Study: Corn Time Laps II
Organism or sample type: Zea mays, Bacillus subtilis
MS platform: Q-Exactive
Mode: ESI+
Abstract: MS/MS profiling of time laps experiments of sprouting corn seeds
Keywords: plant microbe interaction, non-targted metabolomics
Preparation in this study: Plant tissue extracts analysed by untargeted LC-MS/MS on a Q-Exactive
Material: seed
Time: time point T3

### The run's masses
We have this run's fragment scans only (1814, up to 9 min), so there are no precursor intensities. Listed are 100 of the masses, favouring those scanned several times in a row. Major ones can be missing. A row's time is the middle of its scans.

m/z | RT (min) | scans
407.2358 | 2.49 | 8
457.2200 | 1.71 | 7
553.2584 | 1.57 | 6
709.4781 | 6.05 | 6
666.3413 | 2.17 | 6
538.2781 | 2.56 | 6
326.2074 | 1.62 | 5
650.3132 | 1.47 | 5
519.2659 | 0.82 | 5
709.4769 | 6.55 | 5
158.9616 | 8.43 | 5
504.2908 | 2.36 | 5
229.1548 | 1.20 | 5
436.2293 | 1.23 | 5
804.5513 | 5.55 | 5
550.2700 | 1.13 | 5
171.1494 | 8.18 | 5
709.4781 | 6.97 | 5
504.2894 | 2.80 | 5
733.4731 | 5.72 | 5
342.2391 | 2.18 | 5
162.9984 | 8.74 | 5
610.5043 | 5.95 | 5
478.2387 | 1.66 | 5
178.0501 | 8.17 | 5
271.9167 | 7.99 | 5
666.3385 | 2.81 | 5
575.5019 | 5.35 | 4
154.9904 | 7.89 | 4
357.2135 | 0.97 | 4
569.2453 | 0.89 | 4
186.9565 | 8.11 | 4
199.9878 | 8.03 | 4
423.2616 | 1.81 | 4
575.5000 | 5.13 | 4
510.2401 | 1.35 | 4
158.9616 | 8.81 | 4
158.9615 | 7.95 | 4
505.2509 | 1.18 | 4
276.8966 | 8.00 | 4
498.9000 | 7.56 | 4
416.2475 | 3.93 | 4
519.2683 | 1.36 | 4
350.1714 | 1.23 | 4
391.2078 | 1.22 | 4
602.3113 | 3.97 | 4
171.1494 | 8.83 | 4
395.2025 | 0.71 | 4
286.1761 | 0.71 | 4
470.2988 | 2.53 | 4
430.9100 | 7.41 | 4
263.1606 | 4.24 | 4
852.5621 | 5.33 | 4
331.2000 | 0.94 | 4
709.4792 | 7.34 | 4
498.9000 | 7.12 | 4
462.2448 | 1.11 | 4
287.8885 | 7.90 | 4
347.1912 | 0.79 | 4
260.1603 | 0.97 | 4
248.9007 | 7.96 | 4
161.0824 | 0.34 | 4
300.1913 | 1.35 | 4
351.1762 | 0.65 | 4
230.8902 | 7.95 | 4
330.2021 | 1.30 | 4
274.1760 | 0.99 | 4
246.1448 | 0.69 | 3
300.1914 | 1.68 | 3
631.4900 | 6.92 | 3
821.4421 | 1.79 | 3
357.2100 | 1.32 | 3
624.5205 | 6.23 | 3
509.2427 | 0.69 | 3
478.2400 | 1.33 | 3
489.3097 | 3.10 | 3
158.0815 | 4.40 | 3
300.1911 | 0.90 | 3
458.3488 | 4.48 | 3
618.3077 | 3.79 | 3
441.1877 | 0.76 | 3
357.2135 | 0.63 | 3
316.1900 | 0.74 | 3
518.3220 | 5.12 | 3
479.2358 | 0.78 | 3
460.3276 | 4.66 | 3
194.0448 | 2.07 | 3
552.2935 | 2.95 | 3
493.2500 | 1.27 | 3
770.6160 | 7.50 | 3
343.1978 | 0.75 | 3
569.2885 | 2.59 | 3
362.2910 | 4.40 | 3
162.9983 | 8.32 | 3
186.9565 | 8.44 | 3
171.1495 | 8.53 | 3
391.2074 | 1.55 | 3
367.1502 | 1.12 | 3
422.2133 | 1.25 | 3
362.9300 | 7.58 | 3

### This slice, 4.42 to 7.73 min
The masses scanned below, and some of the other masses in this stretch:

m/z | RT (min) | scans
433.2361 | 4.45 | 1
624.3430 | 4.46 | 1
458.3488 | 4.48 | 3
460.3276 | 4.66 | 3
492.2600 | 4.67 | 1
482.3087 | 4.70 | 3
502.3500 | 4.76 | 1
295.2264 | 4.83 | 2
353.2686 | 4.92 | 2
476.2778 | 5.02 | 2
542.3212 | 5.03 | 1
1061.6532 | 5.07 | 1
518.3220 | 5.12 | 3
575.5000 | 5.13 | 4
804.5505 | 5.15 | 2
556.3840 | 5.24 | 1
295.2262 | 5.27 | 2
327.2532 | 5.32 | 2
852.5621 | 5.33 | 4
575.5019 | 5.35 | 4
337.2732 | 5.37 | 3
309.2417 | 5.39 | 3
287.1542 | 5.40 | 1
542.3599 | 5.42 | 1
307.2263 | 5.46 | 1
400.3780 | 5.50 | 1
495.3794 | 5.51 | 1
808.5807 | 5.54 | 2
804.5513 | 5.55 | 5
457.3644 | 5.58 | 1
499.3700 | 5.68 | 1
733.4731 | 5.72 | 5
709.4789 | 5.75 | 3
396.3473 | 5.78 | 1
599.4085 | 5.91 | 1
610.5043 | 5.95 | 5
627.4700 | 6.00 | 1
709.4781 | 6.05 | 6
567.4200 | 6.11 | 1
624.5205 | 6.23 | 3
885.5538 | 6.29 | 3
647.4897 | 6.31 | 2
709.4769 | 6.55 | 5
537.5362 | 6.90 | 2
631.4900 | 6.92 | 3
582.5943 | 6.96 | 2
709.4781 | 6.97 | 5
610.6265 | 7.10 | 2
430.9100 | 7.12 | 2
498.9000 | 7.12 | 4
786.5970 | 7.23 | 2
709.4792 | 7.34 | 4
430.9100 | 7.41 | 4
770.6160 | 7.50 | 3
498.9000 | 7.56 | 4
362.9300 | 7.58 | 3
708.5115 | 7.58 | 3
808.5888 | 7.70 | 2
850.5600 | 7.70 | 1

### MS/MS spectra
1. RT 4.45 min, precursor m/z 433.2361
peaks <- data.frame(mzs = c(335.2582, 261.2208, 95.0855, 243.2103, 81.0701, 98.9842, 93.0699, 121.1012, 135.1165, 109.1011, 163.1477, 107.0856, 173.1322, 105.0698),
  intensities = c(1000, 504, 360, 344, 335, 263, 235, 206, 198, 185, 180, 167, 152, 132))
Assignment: Likely formula C21H37O7P ([M+H]+, ion C21H38O7P+).
Annotated peaks: 335.2582: C21H35O3+ (loss of H3PO4) | 261.2208: C18H29O+ | 243.2103: C18H27+ | 173.1322: C13H17+ | 163.1477: C12H19+ | 135.1165: C10H15+ | 121.1012: C9H13+ | 109.1011: C8H13+ | 107.0856: C8H11+ | 105.0698: C8H9+ | 98.9842: H4O4P+ | 95.0855: C7H11+ | 93.0699: C7H9+ | 81.0701: C6H9+

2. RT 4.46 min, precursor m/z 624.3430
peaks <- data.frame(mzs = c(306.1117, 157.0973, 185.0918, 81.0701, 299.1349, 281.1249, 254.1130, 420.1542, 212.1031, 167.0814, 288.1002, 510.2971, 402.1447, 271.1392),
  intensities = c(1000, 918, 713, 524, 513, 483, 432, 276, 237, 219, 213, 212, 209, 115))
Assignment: Low-mass fragments fit 81.0701 C6H9+.

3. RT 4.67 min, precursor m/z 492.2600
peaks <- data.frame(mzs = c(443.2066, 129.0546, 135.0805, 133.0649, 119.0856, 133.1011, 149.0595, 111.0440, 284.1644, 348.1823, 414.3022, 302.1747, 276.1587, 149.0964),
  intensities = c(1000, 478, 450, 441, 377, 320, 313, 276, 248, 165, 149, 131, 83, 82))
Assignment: Composition C26H38NO8+; not identified further.
Annotated peaks: 443.2066: C25H31O7+ | 348.1823: C19H26NO5+ | 302.1747: C18H24NO3+ | 284.1644: C18H22NO2+ | 276.1587: C16H22NO3+ | 149.0964: C10H13O+ | 149.0595: C9H9O2+ | 135.0805: C9H11O+ | 133.1011: C10H13+ | 133.0649: C9H9O+ | 129.0546: C6H9O3+ | 119.0856: C9H11+ | 111.0440: C6H7O2+

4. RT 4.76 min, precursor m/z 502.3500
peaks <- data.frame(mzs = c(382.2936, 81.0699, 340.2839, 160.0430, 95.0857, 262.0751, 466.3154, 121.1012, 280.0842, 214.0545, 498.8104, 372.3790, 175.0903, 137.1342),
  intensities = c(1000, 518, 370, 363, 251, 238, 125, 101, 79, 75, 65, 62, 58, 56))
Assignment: Low-mass fragments fit 121.1012 C9H13+, 95.0857 C7H11+, 81.0699 C6H9+.

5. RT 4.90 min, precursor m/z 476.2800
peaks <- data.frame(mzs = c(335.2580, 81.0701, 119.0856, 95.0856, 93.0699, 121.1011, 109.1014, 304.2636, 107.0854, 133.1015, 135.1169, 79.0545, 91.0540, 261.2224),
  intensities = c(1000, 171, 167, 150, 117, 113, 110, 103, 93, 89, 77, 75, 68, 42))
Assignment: Likely formula C23H42NO7P ([M+H]+, ion C23H43NO7P+).
Annotated peaks: 335.2580: C21H35O3+ | 304.2636: C20H34NO+ | 261.2224: C18H29O+ | 135.1169: C10H15+ | 133.1015: C10H13+ | 121.1011: C9H13+ | 119.0856: C9H11+ | 109.1014: C8H13+ | 107.0854: C8H11+ | 95.0856: C7H11+ | 93.0699: C7H9+ | 91.0540: C7H7+ | 81.0701: C6H9+ | 79.0545: C6H7+

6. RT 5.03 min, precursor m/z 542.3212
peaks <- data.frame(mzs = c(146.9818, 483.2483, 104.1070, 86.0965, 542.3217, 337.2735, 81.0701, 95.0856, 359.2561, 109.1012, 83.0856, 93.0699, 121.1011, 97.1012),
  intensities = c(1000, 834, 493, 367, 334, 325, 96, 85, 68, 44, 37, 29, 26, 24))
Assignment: Composition C26H50NNaO7P+; not identified further. Class: Glycerophospholipids.
Annotated peaks: 542.3217: precursor | 483.2483: C23H41NaO7P+ (loss of C3H9N) | 146.9818: C2H5NaO4P+ | 109.1012: C8H13+ | 104.1070: C5H14NO+ | 95.0856: C7H11+ | 86.0965: C5H12N+ | 81.0701: C6H9+

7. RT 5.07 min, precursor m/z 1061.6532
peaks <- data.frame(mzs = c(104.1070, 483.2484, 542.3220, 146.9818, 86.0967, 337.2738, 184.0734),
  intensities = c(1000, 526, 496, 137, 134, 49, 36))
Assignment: Composition C52H100N2NaO14P2+; not identified further.
Annotated peaks: 146.9818: C2H5NaO4P+ | 104.1070: C5H14NO+ | 86.0967: C5H12N+

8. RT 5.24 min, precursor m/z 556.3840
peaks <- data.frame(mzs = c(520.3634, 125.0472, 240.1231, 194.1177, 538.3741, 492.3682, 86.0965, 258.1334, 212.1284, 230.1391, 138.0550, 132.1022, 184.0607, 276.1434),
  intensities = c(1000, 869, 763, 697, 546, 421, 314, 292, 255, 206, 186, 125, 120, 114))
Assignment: Likely formula C30H53NO8 ([M+H]+, ion C30H54NO8+).
Annotated peaks: 538.3741: C30H52NO7+ (loss of H2O) | 520.3634: C30H50NO6+ (loss of 2 H2O) | 492.3682: C29H50NO5+ (loss of CH2O2 + H2O) | 276.1434: C12H22NO6+ | 258.1334: C12H20NO5+ | 240.1231: C12H18NO4+ | 230.1391: C11H20NO4+ | 212.1284: C11H18NO3+ | 194.1177: C11H16NO2+ | 184.0607: C8H10NO4+ | 138.0550: C7H8NO2+ | 132.1022: C6H14NO2+ | 125.0472: C6H7NO2+• | 86.0965: C5H12N+

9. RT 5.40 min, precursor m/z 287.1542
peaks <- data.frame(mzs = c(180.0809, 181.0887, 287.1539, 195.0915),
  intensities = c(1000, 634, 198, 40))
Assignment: Likely formula C20H18N2 ([M+H]+, ion C20H19N2+).
Annotated peaks: 287.1539: precursor | 195.0915: C13H11N2+ (loss of C7H8) | 181.0887: C13H11N+• | 180.0809: C13H10N+

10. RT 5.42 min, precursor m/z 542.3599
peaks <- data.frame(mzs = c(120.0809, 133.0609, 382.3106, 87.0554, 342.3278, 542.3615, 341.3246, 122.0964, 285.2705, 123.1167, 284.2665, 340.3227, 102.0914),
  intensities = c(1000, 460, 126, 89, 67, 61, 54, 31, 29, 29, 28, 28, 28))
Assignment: Likely formula C31H47N3O5 ([M+H]+, ion C31H48N3O5+).
Annotated peaks: 542.3615: precursor | 382.3106: C26H40NO+ | 133.0609: C4H9N2O3+ | 120.0809: C8H10N+ | 87.0554: C3H7N2O+
Candidates for C31H47N3O5 [M+H]+, with the chance of each: CCCCCC=CCC=CCCCCCCCC(=O)NC(Cc1ccccc1)C(=O)NC(CC(N)=O)C(=O)O (in silico), p=0.16 | CCCCCC=CCC=CCCCCCCCC(=O)NC(CC(N)=O)C(=O)NC(Cc1ccccc1)C(=O)O (in silico), p=0.05 | none of these, p=0.79

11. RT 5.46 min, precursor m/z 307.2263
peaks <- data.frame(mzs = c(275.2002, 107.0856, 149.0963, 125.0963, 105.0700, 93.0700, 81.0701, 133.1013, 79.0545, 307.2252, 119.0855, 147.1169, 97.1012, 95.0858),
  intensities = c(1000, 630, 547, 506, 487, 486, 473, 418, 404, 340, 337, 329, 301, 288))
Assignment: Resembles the [M+H-H2O]+ spectrum of FA 18:3;O2 (m/z 293.2111); the precursor differs by +CH2. That gives C19H31O3+. Likely change: one more CH2 (methylated form or homolog). The link is tentative.
Annotated peaks: 307.2252: precursor | 275.2002: C18H27O2+ (loss of CH4O) | 149.0963: C10H13O+ | 147.1169: C11H15+ | 133.1013: C10H13+ | 125.0963: C8H13O+ | 119.0855: C9H11+ | 107.0856: C8H11+ | 105.0700: C8H9+ | 97.1012: C7H13+ | 95.0858: C7H11+ | 93.0700: C7H9+ | 81.0701: C6H9+ | 79.0545: C6H7+

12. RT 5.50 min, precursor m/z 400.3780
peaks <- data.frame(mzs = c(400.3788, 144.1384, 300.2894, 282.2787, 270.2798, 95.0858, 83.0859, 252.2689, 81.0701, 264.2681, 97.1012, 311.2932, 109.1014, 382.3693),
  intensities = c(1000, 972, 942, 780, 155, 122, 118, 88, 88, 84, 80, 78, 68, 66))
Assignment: Likely formula C24H49NO3 ([M+H]+, ion C24H50NO3+).
Annotated peaks: 400.3788: precursor | 382.3693: C24H48NO2+ (loss of H2O) | 311.2932: C20H39O2+ (loss of C4H11NO) | 300.2894: C18H38NO2+ | 282.2787: C18H36NO+ | 270.2798: C17H36NO+ | 252.2689: C17H34N+ | 144.1384: C8H18NO+ | 109.1014: C8H13+ | 97.1012: C7H13+ | 95.0858: C7H11+ | 83.0859: C6H11+ | 81.0701: C6H9+

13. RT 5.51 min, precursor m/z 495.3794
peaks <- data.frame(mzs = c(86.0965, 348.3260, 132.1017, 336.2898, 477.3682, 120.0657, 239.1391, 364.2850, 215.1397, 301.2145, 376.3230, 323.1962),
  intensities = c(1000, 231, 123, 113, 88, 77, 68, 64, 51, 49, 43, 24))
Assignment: Likely formula C28H50N2O5 ([M+H]+, ion C28H51N2O5+). Class: Carboxylic acids and derivatives.
Annotated peaks: 477.3682: C28H49N2O4+ (loss of H2O) | 376.3230: C24H42NO2+ | 364.2850: C22H38NO3+ | 348.3260: C23H42NO+ | 336.2898: C21H38NO2+ | 239.1391: C12H19N2O3+ | 215.1397: C10H19N2O3+ | 132.1017: C6H14NO2+ | 120.0657: C4H10NO3+ | 86.0965: C5H12N+
Candidates for C28H50N2O5 [M+H]+, with the chance of each: CCCCCC=CCC=CCCCCCCCC(=O)NC(C(=O)NC(C(=O)O)C(C)O)C(C)CC (in silico), p=0.14 | CCCCCC=CCC=CCCCCCCCC(=O)NC(CC(C)C)C(=O)NC(C(=O)O)C(C)O (in silico), p=0.07 | none of these, p=0.79

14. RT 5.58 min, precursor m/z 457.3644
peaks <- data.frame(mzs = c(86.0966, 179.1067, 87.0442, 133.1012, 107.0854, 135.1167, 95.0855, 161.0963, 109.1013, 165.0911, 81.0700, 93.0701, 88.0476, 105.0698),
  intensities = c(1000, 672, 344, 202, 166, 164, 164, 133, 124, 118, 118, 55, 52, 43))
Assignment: Likely formula C25H48N2O5 ([M+H]+, ion C25H49N2O5+). Class: Carboxylic acids and derivatives.
Annotated peaks: 179.1067: C11H15O2+ | 165.0911: C10H13O2+ | 161.0963: C11H13O+ | 135.1167: C10H15+ | 133.1012: C10H13+ | 109.1013: C8H13+ | 107.0854: C8H11+ | 105.0698: C8H9+ | 95.0855: C7H11+ | 93.0701: C7H9+ | 87.0442: C4H7O2+ | 86.0966: C5H12N+ | 81.0700: C6H9+

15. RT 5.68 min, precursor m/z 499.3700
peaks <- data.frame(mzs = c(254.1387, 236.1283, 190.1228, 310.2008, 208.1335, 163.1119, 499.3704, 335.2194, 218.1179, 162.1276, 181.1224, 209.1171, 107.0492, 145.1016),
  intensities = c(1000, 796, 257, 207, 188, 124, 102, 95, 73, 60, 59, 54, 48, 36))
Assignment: Tentative composition C27H51N2O6+.
Annotated peaks: 499.3704: precursor | 335.2194: C15H31N2O6+ | 310.2008: C17H28NO4+ | 254.1387: C13H20NO4+ | 236.1283: C13H18NO3+ | 218.1179: C13H16NO2+ | 209.1171: C12H17O3+ | 208.1335: C12H18NO2+ | 190.1228: C12H16NO+ | 181.1224: C11H17O2+ | 163.1119: C11H15O+ | 162.1276: C11H16N+ | 107.0492: C7H7O+

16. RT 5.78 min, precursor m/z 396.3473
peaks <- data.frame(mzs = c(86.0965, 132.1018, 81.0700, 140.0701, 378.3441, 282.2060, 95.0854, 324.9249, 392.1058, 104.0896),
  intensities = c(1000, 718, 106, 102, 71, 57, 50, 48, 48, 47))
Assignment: Likely the lipid FA 18:1 amide of leucine (C24H45NO3, [M+H]+).
Annotated peaks: 282.2060: C16H28NO3+ | 140.0701: C7H10NO2+ | 132.1018: C6H14NO2+ | 95.0854: C7H11+ | 86.0965: C5H12N+ | 81.0700: C6H9+

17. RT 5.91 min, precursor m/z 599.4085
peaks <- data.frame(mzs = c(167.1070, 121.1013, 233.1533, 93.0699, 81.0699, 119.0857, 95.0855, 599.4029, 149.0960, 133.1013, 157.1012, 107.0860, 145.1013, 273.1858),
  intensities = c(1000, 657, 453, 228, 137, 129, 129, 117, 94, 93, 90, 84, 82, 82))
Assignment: Composition C40H55O4+; not identified further. Class: Prenol lipids.
Annotated peaks: 599.4029: precursor | 273.1858: C18H25O2+ | 233.1533: C15H21O2+ | 167.1070: C10H15O2+ | 157.1012: C12H13+ | 149.0960: C10H13O+ | 145.1013: C11H13+ | 133.1013: C10H13+ | 121.1013: C9H13+ | 119.0857: C9H11+ | 107.0860: C8H11+ | 95.0855: C7H11+ | 93.0699: C7H9+ | 81.0699: C6H9+

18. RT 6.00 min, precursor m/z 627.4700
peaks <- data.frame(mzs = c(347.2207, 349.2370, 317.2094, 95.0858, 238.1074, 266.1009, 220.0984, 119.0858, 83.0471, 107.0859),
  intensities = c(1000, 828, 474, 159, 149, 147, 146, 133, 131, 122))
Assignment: Low-mass fragments fit 119.0858 C9H11+, 107.0859 C8H11+, 95.0858 C7H11+.

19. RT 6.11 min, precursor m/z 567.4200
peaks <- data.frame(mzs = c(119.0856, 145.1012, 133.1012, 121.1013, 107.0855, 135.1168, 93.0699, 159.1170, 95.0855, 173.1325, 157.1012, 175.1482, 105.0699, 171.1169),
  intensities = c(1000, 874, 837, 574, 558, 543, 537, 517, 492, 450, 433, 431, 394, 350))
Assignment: Likely formula C40H54O2 ([M+H]+, ion C40H55O2+). Class: Prenol lipids.
Annotated peaks: 175.1482: C13H19+ | 173.1325: C13H17+ | 171.1169: C13H15+ | 159.1170: C12H15+ | 157.1012: C12H13+ | 145.1012: C11H13+ | 135.1168: C10H15+ | 133.1012: C10H13+ | 121.1013: C9H13+ | 119.0856: C9H11+ | 107.0855: C8H11+ | 105.0699: C8H9+ | 95.0855: C7H11+ | 93.0699: C7H9+
Candidates for C40H54O2 [M+H]+, with the chance of each: Diatoxanthin, CC(C#CC1=C(C)CC(O)CC1(C)C)=CC=CC(C)=CC=CC=C(C)C=CC=C(C)C=CC1=C(C)CC(O)CC1(C)C, p=0.11 | none of these, p=0.89

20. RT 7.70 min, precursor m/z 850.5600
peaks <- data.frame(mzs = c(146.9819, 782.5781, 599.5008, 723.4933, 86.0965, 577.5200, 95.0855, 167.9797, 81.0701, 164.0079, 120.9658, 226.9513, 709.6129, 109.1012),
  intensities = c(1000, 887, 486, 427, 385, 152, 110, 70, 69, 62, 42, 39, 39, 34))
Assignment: Low-mass fragments fit 95.0855 C7H11+, 86.0965 C5H12N+, 81.0701 C6H9+.

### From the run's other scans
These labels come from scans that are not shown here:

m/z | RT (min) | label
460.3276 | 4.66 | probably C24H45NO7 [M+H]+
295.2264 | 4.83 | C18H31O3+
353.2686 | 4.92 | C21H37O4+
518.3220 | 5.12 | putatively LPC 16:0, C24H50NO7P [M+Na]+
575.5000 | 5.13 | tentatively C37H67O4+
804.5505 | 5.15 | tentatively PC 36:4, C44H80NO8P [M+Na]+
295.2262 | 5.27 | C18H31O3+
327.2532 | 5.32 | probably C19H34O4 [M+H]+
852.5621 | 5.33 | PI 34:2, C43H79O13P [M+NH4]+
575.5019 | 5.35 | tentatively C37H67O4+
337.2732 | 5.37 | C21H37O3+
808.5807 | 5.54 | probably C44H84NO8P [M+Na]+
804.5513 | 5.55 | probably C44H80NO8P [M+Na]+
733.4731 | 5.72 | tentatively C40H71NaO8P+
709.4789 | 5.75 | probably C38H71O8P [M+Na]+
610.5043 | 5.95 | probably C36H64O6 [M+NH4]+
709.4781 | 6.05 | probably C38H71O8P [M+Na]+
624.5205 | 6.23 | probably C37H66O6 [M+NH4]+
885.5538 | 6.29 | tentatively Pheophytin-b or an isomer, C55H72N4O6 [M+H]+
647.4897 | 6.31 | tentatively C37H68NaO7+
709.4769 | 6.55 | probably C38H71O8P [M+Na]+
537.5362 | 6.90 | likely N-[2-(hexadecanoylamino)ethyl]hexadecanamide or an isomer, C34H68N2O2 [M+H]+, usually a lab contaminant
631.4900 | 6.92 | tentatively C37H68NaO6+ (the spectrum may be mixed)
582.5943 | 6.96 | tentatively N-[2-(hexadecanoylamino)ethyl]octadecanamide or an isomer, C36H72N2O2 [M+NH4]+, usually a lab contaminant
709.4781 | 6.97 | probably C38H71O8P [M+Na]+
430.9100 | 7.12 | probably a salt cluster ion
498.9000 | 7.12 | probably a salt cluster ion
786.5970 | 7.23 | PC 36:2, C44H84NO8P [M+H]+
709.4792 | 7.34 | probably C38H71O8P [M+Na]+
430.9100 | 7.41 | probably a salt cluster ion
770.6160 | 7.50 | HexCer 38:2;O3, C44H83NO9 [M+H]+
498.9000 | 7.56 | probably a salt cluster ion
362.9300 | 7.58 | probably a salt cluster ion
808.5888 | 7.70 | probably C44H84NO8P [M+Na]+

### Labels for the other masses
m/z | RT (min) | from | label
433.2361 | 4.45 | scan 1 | probably C21H37O7P [M+H]+
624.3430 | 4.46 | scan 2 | unknown
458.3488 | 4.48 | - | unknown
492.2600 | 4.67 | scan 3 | C26H38NO8+
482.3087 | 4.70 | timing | probably [M+Na]+ of the molecule that gives 460.3276 (C24H45NO7)
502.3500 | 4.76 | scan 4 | unknown
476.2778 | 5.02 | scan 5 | probably C23H42NO7P [M+H]+
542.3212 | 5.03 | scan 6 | C26H50NNaO7P+
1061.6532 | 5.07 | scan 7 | C52H100N2NaO14P2+
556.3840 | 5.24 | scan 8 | probably C30H53NO8 [M+H]+
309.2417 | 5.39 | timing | probably [M+H-H2O]+ of the molecule that gives 327.2532 (C19H34O4)
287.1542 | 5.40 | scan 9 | probably C20H18N2 [M+H]+
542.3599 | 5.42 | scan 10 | probably C31H47N3O5 [M+H]+
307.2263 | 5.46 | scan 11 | C19H31O3+
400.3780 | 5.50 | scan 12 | probably C24H49NO3 [M+H]+
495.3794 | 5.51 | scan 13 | probably C28H50N2O5 [M+H]+
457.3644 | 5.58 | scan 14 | probably C25H48N2O5 [M+H]+
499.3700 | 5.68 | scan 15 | tentatively C27H51N2O6+
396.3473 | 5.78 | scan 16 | likely FA 18:1 amide of leucine, C24H45NO3 [M+H]+
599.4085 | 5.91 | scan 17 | C40H55O4+
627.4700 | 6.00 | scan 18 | unknown
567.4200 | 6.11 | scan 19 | probably C40H54O2 [M+H]+
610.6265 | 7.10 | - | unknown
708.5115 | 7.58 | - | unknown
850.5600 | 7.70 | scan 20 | unknown

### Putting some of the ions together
- At 4.66 min, 2 masses probably come from one molecule, C24H45NO7: 460.3276 [M+H]+ and 482.3087 [M+Na]+.
- At 5.32 min, 2 masses probably come from one molecule, C19H34O4: 327.2532 [M+H]+ and 309.2417 [M+H-H2O]+.